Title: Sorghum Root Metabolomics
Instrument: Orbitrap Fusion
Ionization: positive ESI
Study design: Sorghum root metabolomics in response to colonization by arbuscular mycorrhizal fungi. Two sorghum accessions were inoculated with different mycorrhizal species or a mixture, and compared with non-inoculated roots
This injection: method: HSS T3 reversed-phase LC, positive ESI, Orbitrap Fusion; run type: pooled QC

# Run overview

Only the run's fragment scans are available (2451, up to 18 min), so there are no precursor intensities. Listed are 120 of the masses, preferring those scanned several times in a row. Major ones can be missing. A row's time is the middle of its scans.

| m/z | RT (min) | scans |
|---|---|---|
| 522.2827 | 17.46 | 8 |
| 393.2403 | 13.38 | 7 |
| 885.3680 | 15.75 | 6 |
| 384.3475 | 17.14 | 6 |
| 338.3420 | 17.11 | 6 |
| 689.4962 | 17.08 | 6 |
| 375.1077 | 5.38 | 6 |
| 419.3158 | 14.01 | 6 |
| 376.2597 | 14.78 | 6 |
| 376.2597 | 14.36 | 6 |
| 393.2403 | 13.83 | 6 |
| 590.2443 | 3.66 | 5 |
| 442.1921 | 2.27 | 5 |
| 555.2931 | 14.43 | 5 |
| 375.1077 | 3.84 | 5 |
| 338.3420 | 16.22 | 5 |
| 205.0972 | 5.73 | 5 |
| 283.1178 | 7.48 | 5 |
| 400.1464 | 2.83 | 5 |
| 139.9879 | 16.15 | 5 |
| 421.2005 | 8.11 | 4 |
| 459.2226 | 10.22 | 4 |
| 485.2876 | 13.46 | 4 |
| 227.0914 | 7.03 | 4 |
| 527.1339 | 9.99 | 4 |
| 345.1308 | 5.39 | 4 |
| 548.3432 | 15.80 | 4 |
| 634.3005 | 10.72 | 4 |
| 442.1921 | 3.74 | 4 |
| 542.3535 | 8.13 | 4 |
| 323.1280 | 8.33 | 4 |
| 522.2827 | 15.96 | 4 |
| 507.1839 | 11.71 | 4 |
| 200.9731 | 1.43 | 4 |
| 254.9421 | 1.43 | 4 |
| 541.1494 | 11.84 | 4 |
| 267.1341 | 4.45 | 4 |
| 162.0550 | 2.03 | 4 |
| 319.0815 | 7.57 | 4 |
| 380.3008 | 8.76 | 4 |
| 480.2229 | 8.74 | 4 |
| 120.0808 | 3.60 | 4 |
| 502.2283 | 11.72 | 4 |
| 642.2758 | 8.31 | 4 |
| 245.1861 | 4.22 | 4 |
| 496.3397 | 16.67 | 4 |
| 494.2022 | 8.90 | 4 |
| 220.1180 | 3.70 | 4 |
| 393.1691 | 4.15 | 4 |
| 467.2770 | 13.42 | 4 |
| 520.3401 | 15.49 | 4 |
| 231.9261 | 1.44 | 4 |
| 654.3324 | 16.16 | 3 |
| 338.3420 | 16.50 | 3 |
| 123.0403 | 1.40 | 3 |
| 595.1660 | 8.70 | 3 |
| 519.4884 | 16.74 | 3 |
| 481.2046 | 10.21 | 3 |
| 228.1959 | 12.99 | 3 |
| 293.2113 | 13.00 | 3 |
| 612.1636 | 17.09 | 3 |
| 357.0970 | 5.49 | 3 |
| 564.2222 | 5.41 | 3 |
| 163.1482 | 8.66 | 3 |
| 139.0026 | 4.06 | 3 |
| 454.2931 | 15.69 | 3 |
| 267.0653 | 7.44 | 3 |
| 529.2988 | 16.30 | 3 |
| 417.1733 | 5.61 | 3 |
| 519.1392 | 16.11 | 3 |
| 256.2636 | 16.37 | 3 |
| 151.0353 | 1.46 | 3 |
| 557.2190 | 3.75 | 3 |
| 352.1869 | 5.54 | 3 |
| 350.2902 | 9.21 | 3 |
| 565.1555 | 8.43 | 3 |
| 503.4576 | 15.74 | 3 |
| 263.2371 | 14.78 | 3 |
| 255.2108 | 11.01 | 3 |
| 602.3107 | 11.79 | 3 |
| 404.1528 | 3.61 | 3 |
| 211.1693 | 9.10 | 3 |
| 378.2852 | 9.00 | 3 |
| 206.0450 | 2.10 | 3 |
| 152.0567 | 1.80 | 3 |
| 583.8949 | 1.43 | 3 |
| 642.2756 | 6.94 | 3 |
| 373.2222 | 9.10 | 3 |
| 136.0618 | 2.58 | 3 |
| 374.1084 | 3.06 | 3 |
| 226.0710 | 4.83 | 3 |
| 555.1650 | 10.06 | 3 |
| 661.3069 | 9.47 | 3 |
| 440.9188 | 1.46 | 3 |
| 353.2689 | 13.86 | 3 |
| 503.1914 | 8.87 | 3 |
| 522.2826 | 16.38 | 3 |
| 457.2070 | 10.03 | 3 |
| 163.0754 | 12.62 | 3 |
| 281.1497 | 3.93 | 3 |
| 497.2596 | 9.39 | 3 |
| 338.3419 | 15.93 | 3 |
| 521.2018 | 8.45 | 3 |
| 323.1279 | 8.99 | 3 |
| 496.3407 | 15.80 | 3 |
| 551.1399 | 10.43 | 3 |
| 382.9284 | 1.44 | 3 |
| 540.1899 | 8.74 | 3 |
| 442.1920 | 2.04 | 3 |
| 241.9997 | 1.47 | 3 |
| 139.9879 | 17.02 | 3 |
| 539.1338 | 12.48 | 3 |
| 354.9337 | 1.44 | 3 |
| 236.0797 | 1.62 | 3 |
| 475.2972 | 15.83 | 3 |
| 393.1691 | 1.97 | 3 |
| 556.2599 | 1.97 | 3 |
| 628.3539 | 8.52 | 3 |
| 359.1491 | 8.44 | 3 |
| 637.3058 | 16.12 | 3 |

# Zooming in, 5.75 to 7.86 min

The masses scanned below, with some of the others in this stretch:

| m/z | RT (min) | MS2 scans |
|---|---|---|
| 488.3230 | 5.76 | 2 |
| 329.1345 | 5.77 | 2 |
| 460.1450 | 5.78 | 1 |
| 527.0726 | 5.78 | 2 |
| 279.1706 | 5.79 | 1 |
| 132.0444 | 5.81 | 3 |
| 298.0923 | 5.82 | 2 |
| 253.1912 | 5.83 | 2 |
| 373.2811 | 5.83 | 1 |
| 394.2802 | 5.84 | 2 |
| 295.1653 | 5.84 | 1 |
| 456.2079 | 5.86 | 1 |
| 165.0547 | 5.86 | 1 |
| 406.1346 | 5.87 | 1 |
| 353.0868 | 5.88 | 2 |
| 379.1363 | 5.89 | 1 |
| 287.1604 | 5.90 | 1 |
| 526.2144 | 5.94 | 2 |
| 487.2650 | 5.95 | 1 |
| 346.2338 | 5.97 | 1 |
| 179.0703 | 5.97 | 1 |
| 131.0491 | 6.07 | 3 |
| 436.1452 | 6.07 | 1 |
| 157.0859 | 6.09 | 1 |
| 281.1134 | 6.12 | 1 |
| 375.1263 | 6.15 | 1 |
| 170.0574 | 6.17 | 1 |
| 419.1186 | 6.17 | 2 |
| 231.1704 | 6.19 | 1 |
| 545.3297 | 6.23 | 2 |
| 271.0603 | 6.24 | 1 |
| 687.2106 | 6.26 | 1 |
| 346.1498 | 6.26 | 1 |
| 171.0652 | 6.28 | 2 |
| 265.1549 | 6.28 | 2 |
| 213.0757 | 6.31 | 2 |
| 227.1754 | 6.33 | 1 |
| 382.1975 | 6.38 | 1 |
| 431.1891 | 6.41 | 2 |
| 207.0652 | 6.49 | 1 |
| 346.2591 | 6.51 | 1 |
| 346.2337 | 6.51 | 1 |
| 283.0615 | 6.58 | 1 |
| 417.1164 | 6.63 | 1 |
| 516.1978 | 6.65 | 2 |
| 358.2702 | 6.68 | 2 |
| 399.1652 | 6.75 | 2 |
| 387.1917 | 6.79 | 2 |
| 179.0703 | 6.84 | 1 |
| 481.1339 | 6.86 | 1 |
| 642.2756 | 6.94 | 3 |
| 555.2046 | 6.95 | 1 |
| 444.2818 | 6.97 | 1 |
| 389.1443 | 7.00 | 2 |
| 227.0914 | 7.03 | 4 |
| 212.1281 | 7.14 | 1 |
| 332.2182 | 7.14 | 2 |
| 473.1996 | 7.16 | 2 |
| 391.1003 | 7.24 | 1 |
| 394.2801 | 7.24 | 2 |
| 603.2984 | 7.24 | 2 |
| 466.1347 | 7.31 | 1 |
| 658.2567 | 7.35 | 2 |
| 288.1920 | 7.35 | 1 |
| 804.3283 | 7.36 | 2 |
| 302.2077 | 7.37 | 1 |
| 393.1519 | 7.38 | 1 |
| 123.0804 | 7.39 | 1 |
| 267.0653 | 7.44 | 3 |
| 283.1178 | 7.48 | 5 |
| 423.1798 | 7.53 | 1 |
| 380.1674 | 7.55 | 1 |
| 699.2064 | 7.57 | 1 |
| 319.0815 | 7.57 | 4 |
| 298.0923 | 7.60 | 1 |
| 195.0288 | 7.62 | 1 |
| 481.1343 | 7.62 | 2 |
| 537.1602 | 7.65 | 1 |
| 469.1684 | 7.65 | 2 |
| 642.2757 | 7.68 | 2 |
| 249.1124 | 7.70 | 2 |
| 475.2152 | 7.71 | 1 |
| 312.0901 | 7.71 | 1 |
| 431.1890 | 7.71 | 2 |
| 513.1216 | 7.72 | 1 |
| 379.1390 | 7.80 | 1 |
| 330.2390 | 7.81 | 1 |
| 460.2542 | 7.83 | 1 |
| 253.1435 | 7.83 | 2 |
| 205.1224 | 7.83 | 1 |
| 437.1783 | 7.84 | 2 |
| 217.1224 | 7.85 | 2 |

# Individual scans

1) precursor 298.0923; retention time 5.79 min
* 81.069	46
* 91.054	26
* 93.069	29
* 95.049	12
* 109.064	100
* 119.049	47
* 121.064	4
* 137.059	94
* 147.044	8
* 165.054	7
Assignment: The ion is C13H16NO7+. Likely class: Carboxylic acids and derivatives.
Peak formulas, by exact mass: 81.069: C6H9+; 91.054: C7H7+; 93.069: C7H9+; 95.049: C6H7O+; 109.064: C7H9O+; 119.049: C8H7O+; 137.059: C8H9O2+; 147.044: C9H7O2+; 165.054: C9H9O3+

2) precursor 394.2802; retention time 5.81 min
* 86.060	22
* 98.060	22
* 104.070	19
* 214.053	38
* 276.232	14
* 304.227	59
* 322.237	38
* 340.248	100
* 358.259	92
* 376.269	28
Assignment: C19H40NO7+; most likely C19H39NO7 as [M+H]+. No structure assigned.

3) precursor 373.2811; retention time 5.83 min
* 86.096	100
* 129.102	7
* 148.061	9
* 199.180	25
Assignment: Likely isoleucylisoleucyllysine, CCC(C)C(N)C(=O)NC(C(=O)NC(CCCCN)C(=O)O)C(C)CC or a close isomer (C18H36N4O4, [M+H]+). Likely class: Polypeptides.
Peak formulas, by exact mass: 86.096: C5H12N+; 129.102: C6H13N2O+; 148.061: C5H10NO4+; 199.180: C11H23N2O+

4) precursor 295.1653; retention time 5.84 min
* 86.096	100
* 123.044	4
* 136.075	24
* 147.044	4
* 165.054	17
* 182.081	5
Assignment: Likely H-Leu-Tyr-OH, CC(C)CC(N)C(=O)NC(Cc1ccc(O)cc1)C(=O)O or a close isomer (C15H22N2O4, [M+H]+). Likely class: Carboxylic acids and derivatives.
Peak formulas, by exact mass: 86.096: C5H12N+; 123.044: C7H7O2+; 136.075: C8H10NO+; 165.054: C9H9O3+; 182.081: C9H12NO3+
Structure candidates for C15H22N2O4 [M+H]+, most likely first: 48% H-Leu-Tyr-OH, CC(C)CC(N)C(=O)NC(Cc1ccc(O)cc1)C(=O)O; 11% Ile-Tyr, CCC(C)C(N)C(=O)NC(Cc1ccc(O)cc1)C(=O)O; 41% none of these

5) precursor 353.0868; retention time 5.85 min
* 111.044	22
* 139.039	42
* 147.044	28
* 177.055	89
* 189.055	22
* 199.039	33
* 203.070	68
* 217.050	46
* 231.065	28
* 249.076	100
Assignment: C16H17O9+; most likely C16H16O9 as [M+H]+. No structure assigned.
Peak formulas, by exact mass: 111.044: C6H7O2+; 139.039: C7H7O3+; 147.044: C9H7O2+; 177.055: C10H9O3+; 189.055: C11H9O3+; 199.039: C12H7O3+; 203.070: C12H11O3+; 217.050: C12H9O4+; 231.065: C13H11O4+; 249.076: C13H13O5+

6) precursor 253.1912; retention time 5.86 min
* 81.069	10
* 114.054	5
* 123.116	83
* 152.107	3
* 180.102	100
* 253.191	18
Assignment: C14H25N2O2+; most likely C14H24N2O2 as [M+H]+. No structure assigned.
Peak formulas, by exact mass: 81.069: C6H9+; 114.054: C5H8NO2+; 123.116: C9H15+; 180.102: C10H14NO2+ (loss of C4H11N); 253.191: C14H25N2O2+ precursor
Structure candidates for C14H24N2O2 [M+H]+, most likely first: 34% CC1CC(=O)N(C2CC(C)(C)NC(C)(C)C2)C1=O; 15% 1-(2,2,6,6-tetramethylpiperidin-4-yl)piperidine-2,6-dione, CC1(C)CC(N2C(=O)CCCC2=O)CC(C)(C)N1; 51% none of these

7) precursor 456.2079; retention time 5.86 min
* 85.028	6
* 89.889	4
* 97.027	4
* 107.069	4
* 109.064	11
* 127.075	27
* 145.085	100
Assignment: C18H34NO12+; most likely C18H30O12 as [M+NH4]+. No structure assigned.
Peak formulas, by exact mass: 85.028: C4H5O2+; 97.027: C5H5O2+; 109.064: C7H9O+; 127.075: C7H11O2+; 145.085: C7H13O3+

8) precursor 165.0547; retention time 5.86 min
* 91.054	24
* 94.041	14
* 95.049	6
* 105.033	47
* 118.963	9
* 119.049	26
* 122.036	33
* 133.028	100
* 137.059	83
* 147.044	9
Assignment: The ion is C9H9O3+.
Peak formulas, by exact mass: 91.054: C7H7+ (loss of C2H2O3); 94.041: C6H6O+•; 95.049: C6H7O+ (loss of C3H2O2); 105.033: C7H5O+ (loss of C2H4O2); 119.049: C8H7O+ (loss of CH2O2); 122.036: C7H6O2+•; 133.028: C8H5O2+ (loss of CH4O); 137.059: C8H9O2+ (loss of CO); 147.044: C9H7O2+ (loss of H2O)

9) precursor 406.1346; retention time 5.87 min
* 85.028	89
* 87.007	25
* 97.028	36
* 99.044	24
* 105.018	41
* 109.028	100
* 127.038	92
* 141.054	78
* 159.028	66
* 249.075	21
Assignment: C16H24NO11+; most likely C16H20O11 as [M+NH4]+. No structure assigned. Likely class: Organooxygen compounds.
Peak formulas, by exact mass: 85.028: C4H5O2+; 87.007: C3H3O3+; 97.028: C5H5O2+; 99.044: C5H7O2+; 105.018: C3H5O4+; 109.028: C6H5O2+; 127.038: C6H7O3+; 141.054: C7H9O3+; 159.028: C6H7O5+; 249.075: C13H13O5+
Structure candidates for C16H20O11 [M+NH4]+, most likely first: 13% COc1cc(OC2OC(COC(=O)CC(=O)O)C(O)C(O)C2O)ccc1O (in silico); 87% none of these

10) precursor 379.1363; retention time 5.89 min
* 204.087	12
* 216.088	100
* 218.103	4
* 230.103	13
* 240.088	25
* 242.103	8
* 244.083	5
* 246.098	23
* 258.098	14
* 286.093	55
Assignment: C15H19N6O6+; most likely C15H18N6O6 as [M+H]+. No structure assigned.
Peak formulas, by exact mass: 204.087: C9H10N5O+; 216.088: C10H10N5O+; 218.103: C10H12N5O+; 230.103: C11H12N5O+; 240.088: C12H10N5O+; 242.103: C12H12N5O+; 246.098: C11H12N5O2+; 258.098: C12H12N5O2+; 286.093: C13H12N5O3+ (loss of C2H7NO3)
Structure candidates for C15H18N6O6 [M+H]+, most likely first: 22% COC(=O)NC(C(=O)O)C(O)Cc1c(C)nc2n(C)c3nc[nH]c3c(=O)n12 (in silico); 78% none of these

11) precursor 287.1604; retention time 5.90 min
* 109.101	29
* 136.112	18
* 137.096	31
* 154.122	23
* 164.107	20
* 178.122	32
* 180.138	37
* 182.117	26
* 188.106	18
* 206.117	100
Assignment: C13H23N2O5+; most likely C13H22N2O5 as [M+H]+. No structure assigned. Likely class: Carboxylic acids and derivatives.
Peak formulas, by exact mass: 109.101: C8H13+; 136.112: C9H14N+; 137.096: C9H13O+; 154.122: C9H16NO+; 164.107: C10H14NO+; 178.122: C11H16NO+; 180.138: C11H18NO+; 182.117: C10H16NO2+; 188.106: C12H14NO+; 206.117: C12H16NO2+

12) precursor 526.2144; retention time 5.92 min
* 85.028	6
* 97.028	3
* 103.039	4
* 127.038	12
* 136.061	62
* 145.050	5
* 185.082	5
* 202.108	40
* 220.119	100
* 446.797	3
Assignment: C22H32N5O10+; most likely C22H31N5O10 as [M+H]+. No structure assigned.
Peak formulas, by exact mass: 85.028: C4H5O2+; 127.038: C6H7O3+; 136.061: C5H6N5+; 185.082: C10H9N4+; 202.108: C10H12N5+; 220.119: C10H14N5O+

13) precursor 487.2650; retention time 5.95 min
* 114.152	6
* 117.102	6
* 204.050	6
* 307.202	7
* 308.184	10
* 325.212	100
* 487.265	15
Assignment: Tentative composition C23H39N2O9+.

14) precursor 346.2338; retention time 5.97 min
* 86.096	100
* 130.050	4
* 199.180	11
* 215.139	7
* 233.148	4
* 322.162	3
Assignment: C16H32N3O5+; most likely C16H31N3O5 as [M+H]+. No structure assigned.
Peak formulas, by exact mass: 86.096: C5H12N+; 130.050: C5H8NO3+; 199.180: C11H23N2O+; 215.139: C10H19N2O3+; 233.148: C10H21N2O4+

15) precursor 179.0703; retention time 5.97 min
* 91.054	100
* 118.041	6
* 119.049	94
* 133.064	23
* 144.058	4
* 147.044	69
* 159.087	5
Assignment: [M+H]+ of C10H10O3; a weak lead is Methyl 4-hydroxycinnamate, COC(=O)C=Cc1ccc(O)cc1 or something close to it.
Peak formulas, by exact mass: 91.054: C7H7+ (loss of C3H4O3); 119.049: C8H7O+ (loss of C2H4O2); 133.064: C9H9O+ (loss of CH2O2); 147.044: C9H7O2+ (loss of CH4O)
Structure candidates for C10H10O3 [M+H]+, most likely first: 34% Methyl 4-hydroxycinnamate, COC(=O)C=Cc1ccc(O)cc1; 66% none of these

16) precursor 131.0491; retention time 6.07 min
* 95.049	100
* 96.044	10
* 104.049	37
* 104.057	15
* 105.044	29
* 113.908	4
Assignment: The ion is C9H7O+. This ion alone may not settle the call.

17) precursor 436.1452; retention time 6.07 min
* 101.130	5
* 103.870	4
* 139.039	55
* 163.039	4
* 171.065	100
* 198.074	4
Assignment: C17H26NO12+; most likely C17H22O12 as [M+NH4]+. No structure assigned.
Peak formulas, by exact mass: 139.039: C7H7O3+; 163.039: C9H7O3+; 171.065: C8H11O4+
Structure candidates for C17H22O12 [M+NH4]+, most likely first: 15% COc1cc(OC2OC(COC(=O)CC(=O)O)C(O)C(O)C2O)cc(OC)c1O (in silico); 6% COc1cc(O)cc(OC)c1OC1OC(COC(=O)CC(=O)O)C(O)C(O)C1O (in silico); 79% none of these

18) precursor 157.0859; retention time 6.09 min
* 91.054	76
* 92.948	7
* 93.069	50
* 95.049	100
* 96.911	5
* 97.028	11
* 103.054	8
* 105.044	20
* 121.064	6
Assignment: The ion is C8H13O3+.
Peak formulas, by exact mass: 91.054: C7H7+; 93.069: C7H9+ (loss of CH2O2 + H2O); 95.049: C6H7O+ (loss of C2H6O2); 97.028: C5H5O2+ (loss of C3H8O); 103.054: C8H7+ (loss of 3 H2O); 121.064: C8H9O+ (loss of 2 H2O)

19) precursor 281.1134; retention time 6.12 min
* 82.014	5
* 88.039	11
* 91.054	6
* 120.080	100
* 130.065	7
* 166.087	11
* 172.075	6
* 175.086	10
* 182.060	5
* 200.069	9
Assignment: Asp-Phe, C13H16N2O5, [M+H]+, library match (level 2). SMILES NC(CC(=O)O)C(O)=NC(Cc1ccccc1)C(=O)O. (Carboxylic acids and derivatives).
Peak formulas, by exact mass: 88.039: C3H6NO2+; 91.054: C7H7+ benzyl/tropylium; 120.080: C8H10N+ phenylalanine immonium; 130.065: C9H8N+; 172.075: C11H10NO+; 175.086: C10H11N2O+; 182.060: C12H8NO+; 200.069: C12H10NO2+

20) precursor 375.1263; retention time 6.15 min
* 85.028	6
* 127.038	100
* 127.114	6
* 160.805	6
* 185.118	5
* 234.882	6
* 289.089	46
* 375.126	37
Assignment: C14H24NaO10+; most likely C14H24O10 as [M+Na]+. No structure assigned. This scan alone may not settle the call.
Peak formulas, by exact mass: 85.028: C4H5O2+; 127.038: C6H7O3+; 289.089: C10H18NaO8+ (loss of C4H6O2); 375.126: C14H24NaO10+ precursor

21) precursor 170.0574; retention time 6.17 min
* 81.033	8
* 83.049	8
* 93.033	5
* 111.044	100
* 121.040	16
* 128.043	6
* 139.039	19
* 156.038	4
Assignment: Low-mass fragments fit 111.044 C6H7O2+, 93.033 C6H5O+, 81.033 C5H5O+. No formula scored well. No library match.

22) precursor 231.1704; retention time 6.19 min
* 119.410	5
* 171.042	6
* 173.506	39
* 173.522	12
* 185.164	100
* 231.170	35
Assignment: C11H23N2O3+; most likely C11H22N2O3 as [M+H]+. No structure assigned. This scan alone may not settle the call.
Peak formulas, by exact mass: 185.164: C10H21N2O+ (loss of CH2O2); 231.170: C11H23N2O3+ precursor

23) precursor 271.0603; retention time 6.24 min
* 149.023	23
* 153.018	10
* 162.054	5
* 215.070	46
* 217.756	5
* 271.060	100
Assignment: The ion is C15H11O5+.
Peak formulas, by exact mass: 149.023: C8H5O3+; 153.018: C7H5O4+; 215.070: C13H11O3+ (loss of C2O2); 271.060: C15H11O5+ precursor

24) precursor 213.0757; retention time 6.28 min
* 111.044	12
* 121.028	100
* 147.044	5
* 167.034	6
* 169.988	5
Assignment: C10H13O5+; most likely C10H12O5 as [M+H]+. No structure assigned.
Peak formulas, by exact mass: 111.044: C6H7O2+; 121.028: C7H5O2+ (loss of C3H8O3); 147.044: C9H7O2+
Structure candidates for C10H12O5 [M+H]+, most likely first: 10% 2,3-dihydroxypropyl 2-hydroxybenzoate, O=C(OCC(O)CO)c1ccccc1O; 4% 2,3-dihydroxypropyl 4-hydroxybenzoate, O=C(OCC(O)CO)c1ccc(O)cc1; 86% none of these

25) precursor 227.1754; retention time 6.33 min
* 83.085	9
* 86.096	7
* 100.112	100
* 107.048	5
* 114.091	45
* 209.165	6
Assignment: The ion is C12H23N2O2+.
Peak formulas, by exact mass: 83.085: C6H11+; 86.096: C5H12N+; 100.112: C6H14N+; 107.048: C7H7O+; 114.091: C6H12NO+

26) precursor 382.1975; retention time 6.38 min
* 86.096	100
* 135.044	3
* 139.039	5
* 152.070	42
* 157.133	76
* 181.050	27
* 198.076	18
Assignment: C18H28N3O6+; most likely C18H27N3O6 as [M+H]+. No structure assigned.
Peak formulas, by exact mass: 86.096: C5H12N+; 139.039: C7H7O3+; 152.070: C8H10NO2+; 157.133: C8H17N2O+; 181.050: C9H9O4+; 198.076: C9H12NO4+

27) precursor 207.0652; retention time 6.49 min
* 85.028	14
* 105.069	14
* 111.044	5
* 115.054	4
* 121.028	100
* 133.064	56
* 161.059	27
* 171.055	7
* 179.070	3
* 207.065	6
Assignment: The ion is C11H11O4+.
Peak formulas, by exact mass: 85.028: C4H5O2+; 105.069: C8H9+; 111.044: C6H7O2+ (loss of C5H4O2); 115.054: C9H7+ (loss of C2H4O4); 121.028: C7H5O2+ (loss of C4H6O2); 133.064: C9H9O+ (loss of C2H2O3); 161.059: C10H9O2+ (loss of CH2O2); 207.065: C11H11O4+ precursor

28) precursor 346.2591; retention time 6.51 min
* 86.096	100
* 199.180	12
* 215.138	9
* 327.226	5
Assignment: The ion is C18H36NO5+.
Peak formulas, by exact mass: 86.096: C5H12N+

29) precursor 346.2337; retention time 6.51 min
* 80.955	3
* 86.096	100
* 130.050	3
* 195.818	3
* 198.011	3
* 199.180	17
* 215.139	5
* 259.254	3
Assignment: C16H32N3O5+; most likely C16H31N3O5 as [M+H]+. No structure assigned. Likely class: Polypeptides.
Peak formulas, by exact mass: 86.096: C5H12N+; 199.180: C11H23N2O+; 215.139: C10H19N2O3+

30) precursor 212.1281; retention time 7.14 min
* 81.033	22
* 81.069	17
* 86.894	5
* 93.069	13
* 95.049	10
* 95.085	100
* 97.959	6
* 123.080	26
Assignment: The ion is C11H18NO3+. Likely class: Carboxylic acids and derivatives.
Peak formulas, by exact mass: 81.033: C5H5O+; 81.069: C6H9+; 93.069: C7H9+; 95.049: C6H7O+; 95.085: C7H11+; 123.080: C8H11O+ (loss of C3H7NO2)

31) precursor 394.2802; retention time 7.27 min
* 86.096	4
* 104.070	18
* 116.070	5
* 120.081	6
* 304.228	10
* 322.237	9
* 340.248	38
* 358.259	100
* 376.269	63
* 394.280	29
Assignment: C19H40NO7+; most likely C19H39NO7 as [M+H]+. No structure assigned.
Peak formulas, by exact mass: 86.096: C5H12N+; 104.070: C4H10NO2+; 116.070: C5H10NO2+; 120.081: C8H10N+; 322.237: C19H32NO3+; 358.259: C19H36NO5+ (loss of 2 H2O); 376.269: C19H38NO6+ (loss of H2O); 394.280: C19H40NO7+ precursor

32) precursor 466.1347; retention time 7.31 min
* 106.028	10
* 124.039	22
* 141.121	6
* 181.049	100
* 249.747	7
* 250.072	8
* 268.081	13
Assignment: The ion is C21H24NO11+. Likely class: Tannins.
Peak formulas, by exact mass: 106.028: C6H4NO+; 124.039: C6H6NO2+; 181.049: C9H9O4+; 268.081: C12H14NO6+

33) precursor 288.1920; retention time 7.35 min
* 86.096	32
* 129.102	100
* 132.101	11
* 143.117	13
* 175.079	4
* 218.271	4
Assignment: C13H26N3O4+; most likely C13H25N3O4 as [M+H]+. No structure assigned. Likely class: Carboxylic acids and derivatives.
Peak formulas, by exact mass: 86.096: C5H12N+; 129.102: C6H13N2O+; 132.101: C6H14NO2+; 143.117: C7H15N2O+
Structure candidates for C13H25N3O4 [M+H]+, most likely first: 32% Gly-Val-Leu, CC(C)CC(NC(=O)C(NC(=O)CN)C(C)C)C(=O)O; 7% Gly-Val-Ile, CCC(C)C(NC(=O)C(NC(=O)CN)C(C)C)C(=O)O; 61% none of these

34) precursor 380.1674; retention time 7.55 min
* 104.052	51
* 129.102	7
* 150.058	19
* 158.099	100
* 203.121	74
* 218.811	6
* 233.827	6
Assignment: C15H30N3O4S2+; most likely C15H29N3O4S2 as [M+H]+. No structure assigned.
Peak formulas, by exact mass: 104.052: C4H10NS+; 129.102: C6H13N2O+; 150.058: C5H12NO2S+; 158.099: C8H16NS+; 203.121: C9H19N2OS+
Structure candidates for C15H29N3O4S2 [M+H]+, most likely first: 27% Val-Met-Met, CSCCC(NC(=O)C(CCSC)NC(=O)C(N)C(C)C)C(=O)O; 15% Met-Val-Met, CSCCC(N)C(=O)NC(C(=O)NC(CCSC)C(=O)O)C(C)C; 5% Met-Met-Val, CSCCC(N)C(=O)NC(CCSC)C(=O)NC(C(=O)O)C(C)C; 53% none of these

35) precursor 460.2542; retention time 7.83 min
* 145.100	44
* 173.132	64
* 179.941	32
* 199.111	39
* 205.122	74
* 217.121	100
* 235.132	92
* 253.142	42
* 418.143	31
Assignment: Tentative composition C22H38NO9+.
Peak formulas, by exact mass: 145.100: C11H13+; 173.132: C13H17+; 199.111: C14H15O+; 205.122: C13H17O2+; 217.121: C14H17O2+; 235.132: C14H19O3+; 253.142: C14H21O4+

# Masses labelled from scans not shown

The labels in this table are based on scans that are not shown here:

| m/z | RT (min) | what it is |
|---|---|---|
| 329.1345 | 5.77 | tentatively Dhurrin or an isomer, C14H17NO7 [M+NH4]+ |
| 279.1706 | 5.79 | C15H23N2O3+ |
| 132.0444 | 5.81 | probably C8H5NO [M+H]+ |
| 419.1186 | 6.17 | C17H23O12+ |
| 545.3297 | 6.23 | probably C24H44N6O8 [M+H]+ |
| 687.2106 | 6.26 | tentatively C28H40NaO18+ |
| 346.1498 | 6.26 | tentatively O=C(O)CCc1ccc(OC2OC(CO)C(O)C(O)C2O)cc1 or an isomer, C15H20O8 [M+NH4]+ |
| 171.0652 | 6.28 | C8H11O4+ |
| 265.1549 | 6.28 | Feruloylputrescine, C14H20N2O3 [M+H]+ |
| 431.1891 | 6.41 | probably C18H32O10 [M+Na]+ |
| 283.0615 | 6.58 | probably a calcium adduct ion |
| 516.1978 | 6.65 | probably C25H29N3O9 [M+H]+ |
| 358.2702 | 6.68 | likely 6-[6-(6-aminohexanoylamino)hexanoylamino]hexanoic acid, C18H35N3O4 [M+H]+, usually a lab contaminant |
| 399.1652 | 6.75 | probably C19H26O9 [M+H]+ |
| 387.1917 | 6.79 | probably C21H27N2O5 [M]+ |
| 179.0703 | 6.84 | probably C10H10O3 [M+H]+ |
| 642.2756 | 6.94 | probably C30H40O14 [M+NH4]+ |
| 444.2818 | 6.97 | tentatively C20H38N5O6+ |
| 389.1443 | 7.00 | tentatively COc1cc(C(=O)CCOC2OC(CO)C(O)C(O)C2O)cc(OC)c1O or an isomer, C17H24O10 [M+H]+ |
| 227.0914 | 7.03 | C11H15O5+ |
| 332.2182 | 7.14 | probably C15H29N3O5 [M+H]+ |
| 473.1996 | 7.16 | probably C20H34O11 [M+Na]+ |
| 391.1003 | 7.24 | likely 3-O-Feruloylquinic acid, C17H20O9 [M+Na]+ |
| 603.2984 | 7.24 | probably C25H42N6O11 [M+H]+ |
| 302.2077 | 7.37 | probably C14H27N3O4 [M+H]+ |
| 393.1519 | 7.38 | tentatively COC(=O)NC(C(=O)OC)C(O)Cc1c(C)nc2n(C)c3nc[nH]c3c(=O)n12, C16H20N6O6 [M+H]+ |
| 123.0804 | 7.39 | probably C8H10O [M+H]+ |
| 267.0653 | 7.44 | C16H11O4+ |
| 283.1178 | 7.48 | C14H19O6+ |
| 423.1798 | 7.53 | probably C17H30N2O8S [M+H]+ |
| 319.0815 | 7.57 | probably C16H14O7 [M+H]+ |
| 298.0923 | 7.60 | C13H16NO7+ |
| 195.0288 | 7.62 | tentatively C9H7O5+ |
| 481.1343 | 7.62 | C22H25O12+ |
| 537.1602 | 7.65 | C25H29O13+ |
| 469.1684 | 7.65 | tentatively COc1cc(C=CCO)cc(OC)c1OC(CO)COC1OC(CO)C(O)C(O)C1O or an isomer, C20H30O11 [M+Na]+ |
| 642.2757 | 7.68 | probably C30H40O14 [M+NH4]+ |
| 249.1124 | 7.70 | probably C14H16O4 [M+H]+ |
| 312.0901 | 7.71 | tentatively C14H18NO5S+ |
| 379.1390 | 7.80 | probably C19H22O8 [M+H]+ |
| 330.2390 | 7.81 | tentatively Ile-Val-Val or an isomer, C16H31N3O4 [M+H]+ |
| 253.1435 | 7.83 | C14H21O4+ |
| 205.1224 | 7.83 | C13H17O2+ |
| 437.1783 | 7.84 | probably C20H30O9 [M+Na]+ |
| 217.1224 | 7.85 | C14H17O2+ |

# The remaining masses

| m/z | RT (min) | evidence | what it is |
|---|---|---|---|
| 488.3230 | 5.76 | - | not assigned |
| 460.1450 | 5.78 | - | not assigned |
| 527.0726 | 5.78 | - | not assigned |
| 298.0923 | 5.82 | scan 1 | C13H16NO7+ |
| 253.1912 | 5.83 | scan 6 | probably C14H24N2O2 [M+H]+ |
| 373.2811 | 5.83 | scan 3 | likely isoleucylisoleucyllysine or an isomer, C18H36N4O4 [M+H]+ |
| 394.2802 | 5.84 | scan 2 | probably C19H39NO7 [M+H]+ |
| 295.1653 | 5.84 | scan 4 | likely H-Leu-Tyr-OH or an isomer, C15H22N2O4 [M+H]+ |
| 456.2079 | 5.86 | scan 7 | probably C18H30O12 [M+NH4]+ |
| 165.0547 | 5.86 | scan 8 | C9H9O3+ |
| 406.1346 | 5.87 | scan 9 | probably C16H20O11 [M+NH4]+ |
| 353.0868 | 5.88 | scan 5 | probably C16H16O9 [M+H]+ |
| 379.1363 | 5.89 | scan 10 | probably C15H18N6O6 [M+H]+ |
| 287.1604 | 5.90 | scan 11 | probably C13H22N2O5 [M+H]+ |
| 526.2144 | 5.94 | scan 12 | probably C22H31N5O10 [M+H]+ |
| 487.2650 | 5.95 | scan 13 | tentatively C23H39N2O9+ |
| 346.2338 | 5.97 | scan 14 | probably C16H31N3O5 [M+H]+ |
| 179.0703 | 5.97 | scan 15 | tentatively Methyl 4-hydroxycinnamate or an isomer, C10H10O3 [M+H]+ |
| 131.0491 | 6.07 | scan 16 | probably C9H7O+ |
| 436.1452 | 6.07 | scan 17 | probably C17H22O12 [M+NH4]+ |
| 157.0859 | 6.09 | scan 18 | C8H13O3+ |
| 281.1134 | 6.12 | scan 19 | putatively Asp-Phe, C13H16N2O5 [M+H]+ |
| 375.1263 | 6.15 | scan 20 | probably C14H24O10 [M+Na]+ |
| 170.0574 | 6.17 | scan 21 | not assigned |
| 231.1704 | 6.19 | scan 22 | probably C11H22N2O3 [M+H]+ |
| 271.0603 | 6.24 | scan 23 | C15H11O5+ |
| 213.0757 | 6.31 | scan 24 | probably C10H12O5 [M+H]+ |
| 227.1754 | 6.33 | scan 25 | C12H23N2O2+ |
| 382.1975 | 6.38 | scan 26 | probably C18H27N3O6 [M+H]+ |
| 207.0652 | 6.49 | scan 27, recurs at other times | C11H11O4+ (perhaps background, or a peak's tail) |
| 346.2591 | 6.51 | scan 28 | C18H36NO5+ |
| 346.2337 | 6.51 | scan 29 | probably C16H31N3O5 [M+H]+ |
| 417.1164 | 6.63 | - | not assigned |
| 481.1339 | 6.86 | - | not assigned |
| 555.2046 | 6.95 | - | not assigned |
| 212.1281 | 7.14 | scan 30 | C11H18NO3+ |
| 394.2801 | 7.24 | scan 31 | probably C19H39NO7 [M+H]+ |
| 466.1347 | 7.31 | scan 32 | C21H24NO11+ |
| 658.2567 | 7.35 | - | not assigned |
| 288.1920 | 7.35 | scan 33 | probably C13H25N3O4 [M+H]+ |
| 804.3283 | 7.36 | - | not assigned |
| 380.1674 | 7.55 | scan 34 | probably C15H29N3O4S2 [M+H]+ |
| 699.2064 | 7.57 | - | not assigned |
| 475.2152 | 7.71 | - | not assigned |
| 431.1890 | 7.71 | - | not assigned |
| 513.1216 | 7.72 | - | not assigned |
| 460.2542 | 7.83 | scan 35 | tentatively C22H38NO9+ |